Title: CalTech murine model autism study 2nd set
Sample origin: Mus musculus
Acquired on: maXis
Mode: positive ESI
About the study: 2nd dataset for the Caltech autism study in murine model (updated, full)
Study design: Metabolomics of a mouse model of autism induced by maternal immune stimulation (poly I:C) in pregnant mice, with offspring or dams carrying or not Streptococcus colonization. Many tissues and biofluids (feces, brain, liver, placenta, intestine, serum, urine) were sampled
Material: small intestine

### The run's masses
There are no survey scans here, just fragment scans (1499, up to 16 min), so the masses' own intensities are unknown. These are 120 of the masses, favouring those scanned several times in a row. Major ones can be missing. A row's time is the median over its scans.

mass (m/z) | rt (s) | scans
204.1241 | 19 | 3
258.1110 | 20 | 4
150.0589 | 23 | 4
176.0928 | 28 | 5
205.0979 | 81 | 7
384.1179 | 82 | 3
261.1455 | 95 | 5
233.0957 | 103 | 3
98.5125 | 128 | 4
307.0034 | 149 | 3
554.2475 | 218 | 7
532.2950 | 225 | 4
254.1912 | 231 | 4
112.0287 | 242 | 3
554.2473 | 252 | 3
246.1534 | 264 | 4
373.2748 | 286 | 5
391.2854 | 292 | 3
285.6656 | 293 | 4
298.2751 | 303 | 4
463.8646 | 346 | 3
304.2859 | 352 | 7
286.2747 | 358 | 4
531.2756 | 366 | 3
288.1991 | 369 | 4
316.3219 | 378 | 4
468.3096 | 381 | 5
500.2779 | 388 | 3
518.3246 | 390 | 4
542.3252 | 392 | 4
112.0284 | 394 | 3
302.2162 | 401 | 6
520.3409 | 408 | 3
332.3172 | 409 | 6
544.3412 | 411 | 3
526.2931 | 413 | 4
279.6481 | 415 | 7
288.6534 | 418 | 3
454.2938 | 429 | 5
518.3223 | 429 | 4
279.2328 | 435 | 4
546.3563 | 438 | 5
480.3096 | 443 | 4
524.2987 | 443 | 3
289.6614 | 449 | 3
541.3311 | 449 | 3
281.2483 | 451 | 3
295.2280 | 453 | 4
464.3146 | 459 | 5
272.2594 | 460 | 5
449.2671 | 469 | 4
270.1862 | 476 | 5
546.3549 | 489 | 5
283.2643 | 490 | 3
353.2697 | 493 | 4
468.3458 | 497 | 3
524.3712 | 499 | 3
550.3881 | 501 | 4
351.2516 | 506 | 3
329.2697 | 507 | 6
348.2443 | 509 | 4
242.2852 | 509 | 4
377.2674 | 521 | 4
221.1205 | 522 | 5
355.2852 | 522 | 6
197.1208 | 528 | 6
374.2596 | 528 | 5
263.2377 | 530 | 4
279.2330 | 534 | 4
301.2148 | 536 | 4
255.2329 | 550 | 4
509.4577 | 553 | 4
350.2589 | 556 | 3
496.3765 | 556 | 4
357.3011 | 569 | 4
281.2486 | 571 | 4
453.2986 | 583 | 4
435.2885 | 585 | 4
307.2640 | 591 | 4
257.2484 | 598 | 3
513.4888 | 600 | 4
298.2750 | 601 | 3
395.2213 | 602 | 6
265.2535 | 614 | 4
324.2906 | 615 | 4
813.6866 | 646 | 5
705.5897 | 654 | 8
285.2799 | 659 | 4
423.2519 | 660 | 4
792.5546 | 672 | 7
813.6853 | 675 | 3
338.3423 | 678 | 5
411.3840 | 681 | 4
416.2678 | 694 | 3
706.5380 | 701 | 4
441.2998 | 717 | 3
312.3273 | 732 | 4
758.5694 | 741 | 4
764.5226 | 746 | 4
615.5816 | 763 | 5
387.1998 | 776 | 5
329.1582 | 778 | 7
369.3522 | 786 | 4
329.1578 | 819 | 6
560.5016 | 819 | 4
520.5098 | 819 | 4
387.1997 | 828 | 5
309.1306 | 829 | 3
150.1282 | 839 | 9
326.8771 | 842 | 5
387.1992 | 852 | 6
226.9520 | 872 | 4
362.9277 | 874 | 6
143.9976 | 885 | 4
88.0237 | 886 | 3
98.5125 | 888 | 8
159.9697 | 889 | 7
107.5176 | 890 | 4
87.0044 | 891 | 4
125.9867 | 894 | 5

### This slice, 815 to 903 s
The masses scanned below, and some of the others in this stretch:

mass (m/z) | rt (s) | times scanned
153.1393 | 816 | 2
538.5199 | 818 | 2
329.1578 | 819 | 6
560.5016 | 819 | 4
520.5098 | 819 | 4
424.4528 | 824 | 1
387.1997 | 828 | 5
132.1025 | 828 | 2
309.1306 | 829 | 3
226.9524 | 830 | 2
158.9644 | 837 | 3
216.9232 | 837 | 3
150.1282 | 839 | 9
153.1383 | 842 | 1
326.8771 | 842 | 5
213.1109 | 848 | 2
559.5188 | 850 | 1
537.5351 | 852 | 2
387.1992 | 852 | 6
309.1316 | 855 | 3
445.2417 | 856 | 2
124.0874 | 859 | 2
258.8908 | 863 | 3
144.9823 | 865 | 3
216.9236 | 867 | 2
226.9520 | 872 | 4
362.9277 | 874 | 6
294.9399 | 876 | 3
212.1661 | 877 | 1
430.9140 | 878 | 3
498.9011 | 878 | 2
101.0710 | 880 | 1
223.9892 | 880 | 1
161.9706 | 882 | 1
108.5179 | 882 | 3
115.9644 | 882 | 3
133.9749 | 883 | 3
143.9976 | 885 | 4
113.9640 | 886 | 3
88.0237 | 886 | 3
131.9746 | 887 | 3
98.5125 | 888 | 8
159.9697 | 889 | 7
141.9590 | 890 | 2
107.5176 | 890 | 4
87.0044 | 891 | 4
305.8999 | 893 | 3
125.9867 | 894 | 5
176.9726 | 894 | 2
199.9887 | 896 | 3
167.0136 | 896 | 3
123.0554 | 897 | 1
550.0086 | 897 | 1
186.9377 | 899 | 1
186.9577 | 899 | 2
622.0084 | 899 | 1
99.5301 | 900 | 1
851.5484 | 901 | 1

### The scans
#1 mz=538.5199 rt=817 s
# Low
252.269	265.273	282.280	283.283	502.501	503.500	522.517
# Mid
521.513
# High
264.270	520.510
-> Cer 18:1;O2/16:0, C34H67NO3, [M+H]+; ceramide by its class-specific fragments. Double-bond positions are not determined.
Peak assignments:
- 520.510 C34H66NO2+ loss of H2O
- 502.501 C34H64NO+ loss of 2 H2O
- 282.280 C18H36NO+
- 264.270 C18H34N+
- 252.269 C17H34N+

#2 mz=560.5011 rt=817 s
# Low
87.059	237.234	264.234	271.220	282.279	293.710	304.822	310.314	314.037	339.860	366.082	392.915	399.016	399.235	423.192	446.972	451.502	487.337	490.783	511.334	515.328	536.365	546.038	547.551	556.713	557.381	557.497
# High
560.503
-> Elutes with scan 1, and the two masses fit one molecule, C34H67NO3, as [M+H]+ there and [M+Na]+ here. That would make the ion C34H67NNaO3+.

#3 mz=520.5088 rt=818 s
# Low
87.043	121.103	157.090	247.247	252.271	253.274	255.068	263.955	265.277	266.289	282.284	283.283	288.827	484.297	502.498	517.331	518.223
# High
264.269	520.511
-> Comes out with scan 1, and the two masses fit one molecule, C34H67NO3, as [M+H]+ there and [M+H-H2O]+ here. So this ion is probably C34H66NO2+.
Peak assignments:
- 520.511 precursor
- 502.498 C34H64NO+ loss of H2O
- 264.269 C18H34N+

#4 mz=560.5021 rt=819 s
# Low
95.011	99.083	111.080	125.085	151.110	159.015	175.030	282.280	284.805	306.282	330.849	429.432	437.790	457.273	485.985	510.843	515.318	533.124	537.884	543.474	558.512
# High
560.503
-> Comes out with scan 1, and the two masses fit one molecule, C34H67NO3, as [M+H]+ there and [M+Na]+ here. The ion is then C34H67NNaO3+.

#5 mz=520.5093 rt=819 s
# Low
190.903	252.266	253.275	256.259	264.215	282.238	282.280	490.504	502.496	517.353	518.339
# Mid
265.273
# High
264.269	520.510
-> Appears at about the same time as scan 1, and together they fit one molecule, C34H67NO3, as [M+H]+ there and [M+H-H2O]+ here. The ion is then C34H66NO2+.
Peak assignments:
- 520.510 precursor
- 282.280 C18H36NO+
- 264.269 C18H34N+

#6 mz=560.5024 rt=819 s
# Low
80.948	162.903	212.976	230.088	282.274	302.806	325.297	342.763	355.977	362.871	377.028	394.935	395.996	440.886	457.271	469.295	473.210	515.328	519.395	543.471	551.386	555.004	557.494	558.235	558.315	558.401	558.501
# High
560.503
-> Appears at about the same time as scan 1, and the two masses fit one molecule, C34H67NO3, as [M+H]+ there and [M+Na]+ here. So this ion is probably C34H67NNaO3+.

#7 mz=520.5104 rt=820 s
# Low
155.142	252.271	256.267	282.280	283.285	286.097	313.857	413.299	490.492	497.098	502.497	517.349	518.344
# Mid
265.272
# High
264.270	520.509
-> Comes out with scan 1, and the two masses fit one molecule, C34H67NO3, as [M+H]+ there and [M+H-H2O]+ here. So this ion is probably C34H66NO2+.
Peak assignments:
- 520.509 precursor
- 502.497 C34H64NO+ loss of H2O
- 282.280 C18H36NO+
- 264.270 C18H34N+

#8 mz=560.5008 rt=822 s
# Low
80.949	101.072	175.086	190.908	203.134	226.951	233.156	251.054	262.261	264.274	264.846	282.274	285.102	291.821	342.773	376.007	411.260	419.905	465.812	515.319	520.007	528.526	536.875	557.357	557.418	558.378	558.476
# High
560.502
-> Appears at about the same time as scan 1, and the two masses fit one molecule, C34H67NO3, as [M+H]+ there and [M+Na]+ here. The ion is then C34H67NNaO3+.

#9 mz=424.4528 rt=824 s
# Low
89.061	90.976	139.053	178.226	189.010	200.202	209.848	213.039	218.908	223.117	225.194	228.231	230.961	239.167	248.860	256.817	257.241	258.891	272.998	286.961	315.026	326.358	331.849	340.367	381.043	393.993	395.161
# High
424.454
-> Best ion formula, uncertain: C28H58NO+. A better scan would help confirm this.

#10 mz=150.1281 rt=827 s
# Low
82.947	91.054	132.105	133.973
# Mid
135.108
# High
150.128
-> Ion formula C10H16N+; adduct and structure open.

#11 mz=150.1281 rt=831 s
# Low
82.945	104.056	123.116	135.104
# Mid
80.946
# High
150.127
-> Ion formula C10H16N+; adduct and structure open.

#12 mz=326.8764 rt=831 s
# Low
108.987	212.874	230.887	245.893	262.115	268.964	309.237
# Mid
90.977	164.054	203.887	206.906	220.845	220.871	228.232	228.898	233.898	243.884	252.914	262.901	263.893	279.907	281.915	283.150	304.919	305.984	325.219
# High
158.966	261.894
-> Likely inorganic or metal-containing ion. (p = 0.65)

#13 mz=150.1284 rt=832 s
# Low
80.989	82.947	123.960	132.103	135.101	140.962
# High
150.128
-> Best ion formula, uncertain: C10H16N+.

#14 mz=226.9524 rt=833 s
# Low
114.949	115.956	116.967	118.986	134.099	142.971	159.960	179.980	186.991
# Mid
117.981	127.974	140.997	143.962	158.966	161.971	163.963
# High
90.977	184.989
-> Likely salt cluster ion. (p = 0.80)

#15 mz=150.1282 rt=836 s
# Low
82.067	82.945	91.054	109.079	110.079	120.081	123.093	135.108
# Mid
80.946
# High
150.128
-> Best ion formula, uncertain: C10H16N+.

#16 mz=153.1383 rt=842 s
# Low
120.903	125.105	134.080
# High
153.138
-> Best ion formula, uncertain: C9H17N2+. A better scan would help confirm this.

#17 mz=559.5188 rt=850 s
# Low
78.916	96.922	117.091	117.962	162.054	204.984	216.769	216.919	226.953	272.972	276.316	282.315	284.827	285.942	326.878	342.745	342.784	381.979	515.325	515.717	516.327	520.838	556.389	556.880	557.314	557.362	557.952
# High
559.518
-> Ion formula C34H68N2NaO2+; adduct and structure open. This ion alone may not settle the call.

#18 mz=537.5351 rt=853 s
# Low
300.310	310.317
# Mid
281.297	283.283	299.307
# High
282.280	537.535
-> [M+H]+ of C34H68N2O2; a weak lead is N-[2-(hexadecanoylamino)ethyl]hexadecanamide, CCCCCCCCCCCCCCCC(=O)NCCNC(=O)CCCCCCCCCCCCCCC or something close to it. (p = 0.51).
Peak assignments:
- 537.535 precursor
- 299.307 C18H39N2O+
- 282.280 C18H36NO+
- 281.297 C18H37N2+
Structure candidates for C34H68N2O2 [M+H]+, most likely first:
- N-[2-(hexadecanoylamino)ethyl]hexadecanamide, CCCCCCCCCCCCCCCC(=O)NCCNC(=O)CCCCCCCCCCCCCCC (40%)
- something else (60%)

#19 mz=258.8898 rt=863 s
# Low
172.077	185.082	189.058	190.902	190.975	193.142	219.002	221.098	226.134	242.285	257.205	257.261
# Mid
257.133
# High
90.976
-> Probably not a sample metabolite as such: salt cluster ion, CH5O4Cl2Na3K+. A better scan would help confirm this. (p = 0.94)

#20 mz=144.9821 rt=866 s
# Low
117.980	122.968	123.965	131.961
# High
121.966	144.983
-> Likely inorganic or metal-containing ion. (p = 0.80)

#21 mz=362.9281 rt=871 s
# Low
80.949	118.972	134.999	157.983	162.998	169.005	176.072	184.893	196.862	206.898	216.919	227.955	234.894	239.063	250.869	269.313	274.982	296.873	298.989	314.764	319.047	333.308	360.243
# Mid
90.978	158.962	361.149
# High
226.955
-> Likely salt cluster ion. (p = 0.65)

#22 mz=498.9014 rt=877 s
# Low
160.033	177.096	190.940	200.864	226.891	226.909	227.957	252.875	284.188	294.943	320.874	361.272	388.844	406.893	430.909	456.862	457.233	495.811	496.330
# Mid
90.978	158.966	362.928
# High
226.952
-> Likely salt cluster ion. (p = 0.80)

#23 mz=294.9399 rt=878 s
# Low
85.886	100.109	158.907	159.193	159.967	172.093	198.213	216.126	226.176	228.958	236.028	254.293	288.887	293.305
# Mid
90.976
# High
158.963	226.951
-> Likely salt cluster ion. (p = 0.97)

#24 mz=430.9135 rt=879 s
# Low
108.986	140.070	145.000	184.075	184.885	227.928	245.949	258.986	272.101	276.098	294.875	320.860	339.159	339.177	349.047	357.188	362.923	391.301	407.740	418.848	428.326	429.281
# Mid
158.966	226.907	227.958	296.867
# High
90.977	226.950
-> Likely salt cluster ion. (p = 0.65)

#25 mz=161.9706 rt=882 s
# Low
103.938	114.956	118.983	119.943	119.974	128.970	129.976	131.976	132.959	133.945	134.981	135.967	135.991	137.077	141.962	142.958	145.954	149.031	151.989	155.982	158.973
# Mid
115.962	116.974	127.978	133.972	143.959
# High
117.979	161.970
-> Likely inorganic or metal-containing ion. (p = 0.80)

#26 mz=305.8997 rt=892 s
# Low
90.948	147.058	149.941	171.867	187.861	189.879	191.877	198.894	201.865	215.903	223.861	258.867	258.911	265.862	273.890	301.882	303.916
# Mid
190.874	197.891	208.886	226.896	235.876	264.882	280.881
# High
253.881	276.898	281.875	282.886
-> Likely inorganic or metal-containing ion. (p = 0.65)

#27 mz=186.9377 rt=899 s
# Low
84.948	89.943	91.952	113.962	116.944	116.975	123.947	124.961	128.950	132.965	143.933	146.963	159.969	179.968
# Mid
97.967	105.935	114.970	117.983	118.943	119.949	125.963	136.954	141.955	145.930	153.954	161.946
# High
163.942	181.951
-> Likely inorganic or metal-containing ion. (p = 0.65)

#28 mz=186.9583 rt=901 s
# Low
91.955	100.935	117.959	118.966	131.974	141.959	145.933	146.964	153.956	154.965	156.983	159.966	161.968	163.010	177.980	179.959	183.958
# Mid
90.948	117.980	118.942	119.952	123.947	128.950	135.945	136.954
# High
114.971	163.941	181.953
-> Likely inorganic or metal-containing ion. (p = 0.80)

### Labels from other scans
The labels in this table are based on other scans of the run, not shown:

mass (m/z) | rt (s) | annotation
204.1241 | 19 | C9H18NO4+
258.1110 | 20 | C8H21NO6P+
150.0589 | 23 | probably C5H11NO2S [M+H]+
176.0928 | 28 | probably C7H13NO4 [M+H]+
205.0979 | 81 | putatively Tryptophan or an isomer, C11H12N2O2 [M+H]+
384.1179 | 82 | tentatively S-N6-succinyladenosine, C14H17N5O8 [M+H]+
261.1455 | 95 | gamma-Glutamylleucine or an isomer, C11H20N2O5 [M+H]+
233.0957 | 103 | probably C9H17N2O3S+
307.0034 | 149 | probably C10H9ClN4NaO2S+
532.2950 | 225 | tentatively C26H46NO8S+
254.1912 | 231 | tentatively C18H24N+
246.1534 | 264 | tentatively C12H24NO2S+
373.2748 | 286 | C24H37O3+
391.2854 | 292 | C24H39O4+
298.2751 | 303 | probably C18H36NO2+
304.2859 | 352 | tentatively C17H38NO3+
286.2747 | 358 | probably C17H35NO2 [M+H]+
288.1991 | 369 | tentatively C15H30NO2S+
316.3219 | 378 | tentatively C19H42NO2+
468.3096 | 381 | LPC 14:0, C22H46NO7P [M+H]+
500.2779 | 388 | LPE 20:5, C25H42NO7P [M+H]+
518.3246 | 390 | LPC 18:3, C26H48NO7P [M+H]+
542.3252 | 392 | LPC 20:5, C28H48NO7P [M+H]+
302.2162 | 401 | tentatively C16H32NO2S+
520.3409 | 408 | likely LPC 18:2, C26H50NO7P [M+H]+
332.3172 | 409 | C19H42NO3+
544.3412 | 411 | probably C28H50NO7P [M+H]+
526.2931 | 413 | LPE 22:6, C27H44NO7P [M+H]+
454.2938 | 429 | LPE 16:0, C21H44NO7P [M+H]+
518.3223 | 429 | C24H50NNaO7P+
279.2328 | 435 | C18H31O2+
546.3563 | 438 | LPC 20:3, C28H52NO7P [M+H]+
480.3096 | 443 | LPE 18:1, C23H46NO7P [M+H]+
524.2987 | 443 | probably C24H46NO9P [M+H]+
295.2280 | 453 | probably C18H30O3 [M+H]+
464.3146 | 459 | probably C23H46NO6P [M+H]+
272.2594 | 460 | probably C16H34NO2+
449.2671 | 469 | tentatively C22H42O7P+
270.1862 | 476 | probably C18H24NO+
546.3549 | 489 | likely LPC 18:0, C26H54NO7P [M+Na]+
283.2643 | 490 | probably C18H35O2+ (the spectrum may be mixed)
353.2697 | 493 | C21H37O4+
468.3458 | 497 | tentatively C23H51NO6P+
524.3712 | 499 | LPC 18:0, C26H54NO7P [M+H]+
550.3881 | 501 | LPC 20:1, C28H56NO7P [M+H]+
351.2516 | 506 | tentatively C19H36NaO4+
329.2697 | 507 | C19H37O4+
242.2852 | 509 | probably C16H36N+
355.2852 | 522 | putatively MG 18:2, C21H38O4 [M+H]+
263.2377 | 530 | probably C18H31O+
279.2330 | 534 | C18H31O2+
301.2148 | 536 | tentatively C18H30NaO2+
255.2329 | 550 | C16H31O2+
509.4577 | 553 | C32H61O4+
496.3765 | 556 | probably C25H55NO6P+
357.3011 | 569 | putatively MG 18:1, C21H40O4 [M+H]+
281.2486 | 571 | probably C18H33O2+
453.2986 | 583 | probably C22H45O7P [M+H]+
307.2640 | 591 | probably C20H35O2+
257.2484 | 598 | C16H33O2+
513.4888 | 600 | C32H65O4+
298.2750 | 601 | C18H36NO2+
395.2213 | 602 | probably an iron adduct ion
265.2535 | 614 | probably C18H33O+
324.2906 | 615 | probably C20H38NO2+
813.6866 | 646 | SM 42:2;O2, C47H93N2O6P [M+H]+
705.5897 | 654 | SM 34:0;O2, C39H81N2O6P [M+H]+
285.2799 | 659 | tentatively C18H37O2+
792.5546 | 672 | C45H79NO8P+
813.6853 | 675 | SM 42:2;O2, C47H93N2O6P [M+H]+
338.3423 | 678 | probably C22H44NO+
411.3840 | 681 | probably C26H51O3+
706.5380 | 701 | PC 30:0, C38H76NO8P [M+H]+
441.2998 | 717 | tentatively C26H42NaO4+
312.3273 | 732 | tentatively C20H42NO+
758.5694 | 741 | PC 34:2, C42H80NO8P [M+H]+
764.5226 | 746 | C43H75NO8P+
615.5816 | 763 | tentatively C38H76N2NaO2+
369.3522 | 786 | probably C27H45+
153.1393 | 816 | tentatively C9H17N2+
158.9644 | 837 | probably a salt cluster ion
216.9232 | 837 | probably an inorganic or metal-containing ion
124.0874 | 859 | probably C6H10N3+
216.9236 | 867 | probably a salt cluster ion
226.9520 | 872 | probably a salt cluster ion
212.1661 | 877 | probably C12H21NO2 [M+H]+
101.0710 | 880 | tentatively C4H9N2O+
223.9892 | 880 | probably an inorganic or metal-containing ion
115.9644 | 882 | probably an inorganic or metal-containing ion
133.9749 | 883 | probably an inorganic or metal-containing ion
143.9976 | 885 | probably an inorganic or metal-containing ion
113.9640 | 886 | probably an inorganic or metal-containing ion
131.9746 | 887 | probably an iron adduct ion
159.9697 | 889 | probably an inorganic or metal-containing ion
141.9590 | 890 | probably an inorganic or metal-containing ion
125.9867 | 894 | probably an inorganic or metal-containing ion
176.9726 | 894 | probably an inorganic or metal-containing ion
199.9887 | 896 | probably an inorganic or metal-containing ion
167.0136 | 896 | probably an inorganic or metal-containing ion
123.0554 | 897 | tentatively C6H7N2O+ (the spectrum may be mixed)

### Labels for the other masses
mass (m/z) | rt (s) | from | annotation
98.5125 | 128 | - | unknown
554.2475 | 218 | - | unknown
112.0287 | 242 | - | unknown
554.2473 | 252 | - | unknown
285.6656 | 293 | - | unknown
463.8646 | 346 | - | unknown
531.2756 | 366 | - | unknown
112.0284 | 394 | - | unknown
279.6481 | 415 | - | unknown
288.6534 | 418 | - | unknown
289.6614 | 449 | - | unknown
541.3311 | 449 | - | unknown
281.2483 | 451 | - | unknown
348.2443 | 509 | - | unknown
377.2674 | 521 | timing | probably [M+Na]+ of the molecule that gives 355.2852 (putatively MG 18:2)
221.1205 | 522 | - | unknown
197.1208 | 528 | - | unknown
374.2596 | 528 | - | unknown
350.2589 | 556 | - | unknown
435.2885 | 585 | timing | probably [M+H-H2O]+ of the molecule that gives 453.2986 (C22H45O7P)
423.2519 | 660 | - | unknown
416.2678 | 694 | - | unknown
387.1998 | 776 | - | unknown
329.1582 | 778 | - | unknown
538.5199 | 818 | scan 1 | Cer 18:1;O2/16:0, C34H67NO3 [M+H]+
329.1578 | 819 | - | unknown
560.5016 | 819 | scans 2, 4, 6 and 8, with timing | probably [M+Na]+ of the molecule that gives 538.5199 (Cer 18:1;O2/16:0)
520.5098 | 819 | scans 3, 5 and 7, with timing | probably [M+H-H2O]+ of the molecule that gives 538.5199 (Cer 18:1;O2/16:0)
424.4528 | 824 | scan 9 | tentatively C28H58NO+
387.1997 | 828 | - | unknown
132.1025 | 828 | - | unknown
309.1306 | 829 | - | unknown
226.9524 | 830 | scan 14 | probably a salt cluster ion
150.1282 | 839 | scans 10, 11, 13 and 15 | probably C10H16N+
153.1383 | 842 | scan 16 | tentatively C9H17N2+
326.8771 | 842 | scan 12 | probably an inorganic or metal-containing ion
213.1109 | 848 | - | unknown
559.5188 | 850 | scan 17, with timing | probably [M+Na]+ of the molecule that gives 537.5351 (tentatively N-[2-(hexadecanoylamino)ethyl]hexadecanamide or an isomer), usually a lab contaminant
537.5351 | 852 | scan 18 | tentatively N-[2-(hexadecanoylamino)ethyl]hexadecanamide or an isomer, C34H68N2O2 [M+H]+, usually a lab contaminant
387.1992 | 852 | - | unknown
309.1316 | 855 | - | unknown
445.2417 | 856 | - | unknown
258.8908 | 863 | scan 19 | probably a salt cluster ion
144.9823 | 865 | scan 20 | probably an inorganic or metal-containing ion
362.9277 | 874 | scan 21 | probably a salt cluster ion
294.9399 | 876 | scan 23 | probably a salt cluster ion
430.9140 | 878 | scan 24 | probably a salt cluster ion
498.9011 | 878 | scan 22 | probably a salt cluster ion
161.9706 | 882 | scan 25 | probably an inorganic or metal-containing ion
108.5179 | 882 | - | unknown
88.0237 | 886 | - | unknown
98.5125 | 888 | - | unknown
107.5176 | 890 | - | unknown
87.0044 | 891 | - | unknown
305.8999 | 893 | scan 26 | probably an inorganic or metal-containing ion
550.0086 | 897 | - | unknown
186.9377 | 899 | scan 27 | probably an inorganic or metal-containing ion
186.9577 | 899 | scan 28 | probably an inorganic or metal-containing ion
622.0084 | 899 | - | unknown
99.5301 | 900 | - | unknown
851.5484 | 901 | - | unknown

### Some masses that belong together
- At 522 s, 2 masses probably come from one molecule, putatively MG 18:2 (C21H38O4): 355.2852 [M+H]+ and 377.2674 [M+Na]+.
- At 583 s, 2 masses probably come from one molecule, C22H45O7P: 453.2986 [M+H]+ and 435.2885 [M+H-H2O]+.
- At 818 s, 3 masses probably come from one molecule, Cer 18:1;O2/16:0 (C34H67NO3): 538.5199 [M+H]+, 560.5016 [M+Na]+ and 520.5098 [M+H-H2O]+.
- At 852 s, 2 masses probably come from one molecule, tentatively N-[2-(hexadecanoylamino)ethyl]hexadecanamide or an isomer (C34H68N2O2), usually a lab contaminant: 537.5351 [M+H]+ and 559.5188 [M+Na]+.